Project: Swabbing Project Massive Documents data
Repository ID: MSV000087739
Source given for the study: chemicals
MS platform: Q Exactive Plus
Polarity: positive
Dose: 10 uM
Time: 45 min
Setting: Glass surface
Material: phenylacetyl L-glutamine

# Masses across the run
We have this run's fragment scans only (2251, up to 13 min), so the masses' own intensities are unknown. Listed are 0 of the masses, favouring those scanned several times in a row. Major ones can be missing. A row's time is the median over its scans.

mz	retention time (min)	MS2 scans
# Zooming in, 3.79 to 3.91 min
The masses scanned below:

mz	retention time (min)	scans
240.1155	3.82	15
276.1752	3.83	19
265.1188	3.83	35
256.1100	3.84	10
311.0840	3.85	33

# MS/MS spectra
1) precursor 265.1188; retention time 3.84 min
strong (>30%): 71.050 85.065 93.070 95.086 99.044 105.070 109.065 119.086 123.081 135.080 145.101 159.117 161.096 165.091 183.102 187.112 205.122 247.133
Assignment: [M+H]+ of C13H16N2O4, probably Phenylacetylglutamine, NC(=O)CCC(NC(=O)Cc1ccccc1)C(=O)O. (p = 0.73). Class: Carboxylic acids and derivatives. This scan alone may not settle the call.
Candidates for C13H16N2O4 [M+H]+, with the chance of each:
Phenylacetylglutamine, NC(=O)CCC(NC(=O)Cc1ccccc1)C(=O)O (73%)
(2-phenylacetyl) (2S)-2,5-diamino-5-oxopentanoate, NC(=O)CCC(N)C(=O)OC(=O)Cc1ccccc1 (3%)
NC(=O)CCC(NC(=O)C=CC1C=CC=C1)C(=O)O (in silico) (3%)
something else (21%)
Assigned peaks:
183.102 C10H15O3+ (C3H2N2O lost)
165.091 C10H13O2+
161.096 C11H13O+
159.117 C12H15+
145.101 C11H13+
123.081 C8H11O+
119.086 C9H11+
109.065 C7H9O+
105.070 C8H9+
99.044 C5H7O2+
95.086 C7H11+
93.070 C7H9+
85.065 C5H9O+
71.050 C4H7O+

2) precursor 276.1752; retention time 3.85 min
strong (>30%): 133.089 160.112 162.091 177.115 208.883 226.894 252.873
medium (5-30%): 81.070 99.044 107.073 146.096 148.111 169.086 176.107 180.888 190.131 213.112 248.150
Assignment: Tentative composition C20H22N+. This scan alone may not settle the call.

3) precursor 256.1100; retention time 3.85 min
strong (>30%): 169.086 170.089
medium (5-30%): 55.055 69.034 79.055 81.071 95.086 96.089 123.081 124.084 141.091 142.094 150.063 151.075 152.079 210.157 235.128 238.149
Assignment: Low-mass fragments fit 95.086 C7H11+, 81.071 C6H9+, 79.055 C6H7+, 69.034 C4H5O+, 55.055 C4H7+. No confident formula. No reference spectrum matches.

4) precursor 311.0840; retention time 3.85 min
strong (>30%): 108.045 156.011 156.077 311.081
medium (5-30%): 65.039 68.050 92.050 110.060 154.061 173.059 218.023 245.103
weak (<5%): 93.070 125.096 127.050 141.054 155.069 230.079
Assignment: Likely Sulfadimethoxine, COc1cc(NS(=O)(=O)c2ccc(N)cc2)nc(OC)n1 or a close isomer (C12H14N4O4S, [M+H]+). (p = 0.78).
Candidates for C12H14N4O4S [M+H]+, with the chance of each:
Sulfadimethoxine, COc1cc(NS(=O)(=O)c2ccc(N)cc2)nc(OC)n1 (37%)
Sulfadoxine, COc1ncnc(NS(=O)(=O)c2ccc(N)cc2)c1OC (11%)
sulphamoprine, COc1cc(OC)nc(NS(=O)(=O)c2ccc(N)cc2)n1 (4%)
something else (48%)
Assigned peaks:
311.081 C12H15N4O4S+ (precursor)
245.103 C12H13N4O2+ (H2O2S lost)
218.023 C6H8N3O4S+ (C6H7N lost)
173.059 C9H7N3O+•
156.077 C6H10N3O2+
156.011 C6H6NO2S+
154.061 C6H8N3O2+
127.050 C5H7N2O2+
110.060 C6H8NO+
108.045 C6H6NO+
92.050 C6H6N+
68.050 C4H6N+
65.039 C5H5+

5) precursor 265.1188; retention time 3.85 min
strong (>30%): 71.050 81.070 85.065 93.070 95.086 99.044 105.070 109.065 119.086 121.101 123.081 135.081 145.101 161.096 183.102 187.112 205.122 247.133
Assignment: [M+H]+ of C13H16N2O4, probably Phenylacetylglutamine, NC(=O)CCC(NC(=O)Cc1ccccc1)C(=O)O. (p = 0.75). Class: Carboxylic acids and derivatives. This scan alone may not settle the call.
Candidates for C13H16N2O4 [M+H]+, with the chance of each:
Phenylacetylglutamine, NC(=O)CCC(NC(=O)Cc1ccccc1)C(=O)O (75%)
2-amino-5-oxo-5-[(2-phenylacetyl)amino]pentanoic acid, NC(CCC(=O)NC(=O)Cc1ccccc1)C(=O)O (3%)
something else (22%)
Assigned peaks:
183.102 C10H15O3+ (C3H2N2O lost)
161.096 C11H13O+
145.101 C11H13+
123.081 C8H11O+
119.086 C9H11+
109.065 C7H9O+
105.070 C8H9+
99.044 C5H7O2+
95.086 C7H11+
93.070 C7H9+
85.065 C5H9O+
81.070 C6H9+
71.050 C4H7O+

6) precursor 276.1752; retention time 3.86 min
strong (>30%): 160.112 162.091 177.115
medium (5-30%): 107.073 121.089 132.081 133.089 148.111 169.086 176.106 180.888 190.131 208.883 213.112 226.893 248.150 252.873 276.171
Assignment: Tentative composition C20H22N+. This scan alone may not settle the call.

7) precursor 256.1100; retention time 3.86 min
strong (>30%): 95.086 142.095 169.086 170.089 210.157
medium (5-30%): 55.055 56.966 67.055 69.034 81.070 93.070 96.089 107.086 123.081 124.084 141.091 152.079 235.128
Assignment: Low-mass fragments fit 107.086 C8H11+, 95.086 C7H11+, 93.070 C7H9+, 81.070 C6H9+, 69.034 C4H5O+, 67.055 C5H7+, 55.055 C4H7+. No confident formula. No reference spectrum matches.

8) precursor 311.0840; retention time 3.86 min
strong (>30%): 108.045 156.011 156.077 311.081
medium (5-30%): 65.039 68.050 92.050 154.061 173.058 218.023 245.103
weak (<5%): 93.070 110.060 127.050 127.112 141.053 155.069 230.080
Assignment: Likely Sulfadimethoxine, COc1cc(NS(=O)(=O)c2ccc(N)cc2)nc(OC)n1 or a close isomer (C12H14N4O4S, [M+H]+). (p = 0.78).
Candidates for C12H14N4O4S [M+H]+, with the chance of each:
Sulfadimethoxine, COc1cc(NS(=O)(=O)c2ccc(N)cc2)nc(OC)n1 (37%)
Sulfadoxine, COc1ncnc(NS(=O)(=O)c2ccc(N)cc2)c1OC (11%)
sulphamoprine, COc1cc(OC)nc(NS(=O)(=O)c2ccc(N)cc2)n1 (4%)
something else (48%)
Assigned peaks:
311.081 C12H15N4O4S+ (precursor)
245.103 C12H13N4O2+ (H2O2S lost)
218.023 C6H8N3O4S+ (C6H7N lost)
173.058 C9H7N3O+•
156.077 C6H10N3O2+
156.011 C6H6NO2S+
154.061 C6H8N3O2+
127.050 C5H7N2O2+
110.060 C6H8NO+
108.045 C6H6NO+
93.070 C7H9+
92.050 C6H6N+
68.050 C4H6N+
65.039 C5H5+

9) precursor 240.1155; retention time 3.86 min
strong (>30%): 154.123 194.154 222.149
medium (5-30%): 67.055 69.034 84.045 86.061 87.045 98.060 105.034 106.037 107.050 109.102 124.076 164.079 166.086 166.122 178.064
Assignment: Low-mass fragments fit 109.102 C8H13+, 107.050 C7H7O+, 86.061 C4H8NO+, 84.045 C4H6NO+, 69.034 C4H5O+, 67.055 C5H7+. Commonly read as 84.045 (glutamate or glutamine fragment), though other structures fit. No confident formula. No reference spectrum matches.

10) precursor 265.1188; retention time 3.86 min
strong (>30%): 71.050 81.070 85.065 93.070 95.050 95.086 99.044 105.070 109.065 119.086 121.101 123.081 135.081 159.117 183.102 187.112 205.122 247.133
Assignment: [M+H]+ of C13H16N2O4, probably Phenylacetylglutamine, NC(=O)CCC(NC(=O)Cc1ccccc1)C(=O)O. This scan alone may not settle the call. (p = 0.75).
Candidates for C13H16N2O4 [M+H]+, with the chance of each:
Phenylacetylglutamine, NC(=O)CCC(NC(=O)Cc1ccccc1)C(=O)O (75%)
2-amino-5-oxo-5-[(2-phenylacetyl)amino]pentanoic acid, NC(CCC(=O)NC(=O)Cc1ccccc1)C(=O)O (3%)
something else (22%)
Assigned peaks:
183.102 C10H15O3+ (C3H2N2O lost)
159.117 C12H15+
123.081 C8H11O+
119.086 C9H11+
109.065 C7H9O+
105.070 C8H9+
99.044 C5H7O2+
95.086 C7H11+
95.050 C6H7O+
93.070 C7H9+
85.065 C5H9O+
81.070 C6H9+
71.050 C4H7O+

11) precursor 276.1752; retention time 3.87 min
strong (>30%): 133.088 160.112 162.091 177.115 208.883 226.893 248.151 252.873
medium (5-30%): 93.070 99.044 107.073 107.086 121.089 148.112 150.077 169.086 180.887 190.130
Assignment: Tentative composition C20H22N+. This scan alone may not settle the call.

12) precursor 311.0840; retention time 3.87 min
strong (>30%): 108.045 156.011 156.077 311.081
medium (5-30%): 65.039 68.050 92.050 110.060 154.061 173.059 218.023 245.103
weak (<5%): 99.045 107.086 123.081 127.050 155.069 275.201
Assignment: Likely Sulfadimethoxine, COc1cc(NS(=O)(=O)c2ccc(N)cc2)nc(OC)n1 or a close isomer (C12H14N4O4S, [M+H]+). (p = 0.78).
Candidates for C12H14N4O4S [M+H]+, with the chance of each:
Sulfadimethoxine, COc1cc(NS(=O)(=O)c2ccc(N)cc2)nc(OC)n1 (37%)
Sulfadoxine, COc1ncnc(NS(=O)(=O)c2ccc(N)cc2)c1OC (11%)
sulphamoprine, COc1cc(OC)nc(NS(=O)(=O)c2ccc(N)cc2)n1 (4%)
something else (48%)
Assigned peaks:
311.081 C12H15N4O4S+ (precursor)
245.103 C12H13N4O2+ (H2O2S lost)
218.023 C6H8N3O4S+ (C6H7N lost)
173.059 C9H7N3O+•
156.077 C6H10N3O2+
156.011 C6H6NO2S+
154.061 C6H8N3O2+
127.050 C5H7N2O2+
123.081 C8H11O+
110.060 C6H8NO+
108.045 C6H6NO+
107.086 C8H11+
99.045 C5H7O2+
92.050 C6H6N+
68.050 C4H6N+
65.039 C5H5+

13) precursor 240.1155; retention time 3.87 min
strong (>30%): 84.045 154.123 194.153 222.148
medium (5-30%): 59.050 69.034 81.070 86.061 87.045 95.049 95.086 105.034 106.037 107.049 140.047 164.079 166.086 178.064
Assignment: Low-mass fragments fit 95.086 C7H11+, 86.061 C4H8NO+, 84.045 C4H6NO+, 81.070 C6H9+, 69.034 C4H5O+, 59.050 C3H7O+. Commonly read as 84.045 (glutamate or glutamine fragment), though other structures fit. No confident formula. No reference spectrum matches.

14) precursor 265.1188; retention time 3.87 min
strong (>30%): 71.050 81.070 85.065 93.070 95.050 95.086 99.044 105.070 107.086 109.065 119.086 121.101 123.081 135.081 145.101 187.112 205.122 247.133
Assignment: [M+H]+ of C13H16N2O4, probably Phenylacetylglutamine, NC(=O)CCC(NC(=O)Cc1ccccc1)C(=O)O. This scan alone may not settle the call. (p = 0.75).
Candidates for C13H16N2O4 [M+H]+, with the chance of each:
Phenylacetylglutamine, NC(=O)CCC(NC(=O)Cc1ccccc1)C(=O)O (75%)
2-amino-5-oxo-5-[(2-phenylacetyl)amino]pentanoic acid, NC(CCC(=O)NC(=O)Cc1ccccc1)C(=O)O (3%)
something else (22%)
Assigned peaks:
145.101 C11H13+
123.081 C8H11O+
119.086 C9H11+
109.065 C7H9O+
107.086 C8H11+
105.070 C8H9+
99.044 C5H7O2+
95.086 C7H11+
95.050 C6H7O+
93.070 C7H9+
85.065 C5H9O+
81.070 C6H9+
71.050 C4H7O+

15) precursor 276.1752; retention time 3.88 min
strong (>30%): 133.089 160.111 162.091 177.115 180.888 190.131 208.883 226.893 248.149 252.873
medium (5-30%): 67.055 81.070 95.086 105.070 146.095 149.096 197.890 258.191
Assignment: Tentative composition C20H22N+. This scan alone may not settle the call.

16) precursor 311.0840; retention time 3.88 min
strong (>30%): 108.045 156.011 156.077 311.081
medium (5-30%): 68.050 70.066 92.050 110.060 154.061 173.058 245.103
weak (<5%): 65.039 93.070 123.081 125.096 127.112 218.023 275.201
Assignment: Likely Sulfadimethoxine, COc1cc(NS(=O)(=O)c2ccc(N)cc2)nc(OC)n1 or a close isomer (C12H14N4O4S, [M+H]+). (p = 0.77).
Candidates for C12H14N4O4S [M+H]+, with the chance of each:
Sulfadimethoxine, COc1cc(NS(=O)(=O)c2ccc(N)cc2)nc(OC)n1 (37%)
Sulfadoxine, COc1ncnc(NS(=O)(=O)c2ccc(N)cc2)c1OC (11%)
sulphamoprine, COc1cc(OC)nc(NS(=O)(=O)c2ccc(N)cc2)n1 (4%)
something else (48%)
Assigned peaks:
311.081 C12H15N4O4S+ (precursor)
245.103 C12H13N4O2+ (H2O2S lost)
218.023 C6H8N3O4S+ (C6H7N lost)
173.058 C9H7N3O+•
156.077 C6H10N3O2+
156.011 C6H6NO2S+
154.061 C6H8N3O2+
125.096 C8H13O+
123.081 C8H11O+
110.060 C6H8NO+
108.045 C6H6NO+
93.070 C7H9+
92.050 C6H6N+
70.066 C4H8N+
68.050 C4H6N+
65.039 C5H5+

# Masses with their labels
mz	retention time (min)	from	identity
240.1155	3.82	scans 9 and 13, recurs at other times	not assigned (perhaps background, or a peak's tail)
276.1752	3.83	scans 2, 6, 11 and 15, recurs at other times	tentatively C20H22N+ (perhaps background, or a peak's tail)
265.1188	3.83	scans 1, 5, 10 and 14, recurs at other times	likely Phenylacetylglutamine, C13H16N2O4 [M+H]+ (perhaps background, or a peak's tail)
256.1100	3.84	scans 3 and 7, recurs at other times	not assigned (perhaps background, or a peak's tail)
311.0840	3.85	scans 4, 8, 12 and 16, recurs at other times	likely Sulfadimethoxine or an isomer, C12H14N4O4S [M+H]+, often an added standard (perhaps background, or a peak's tail)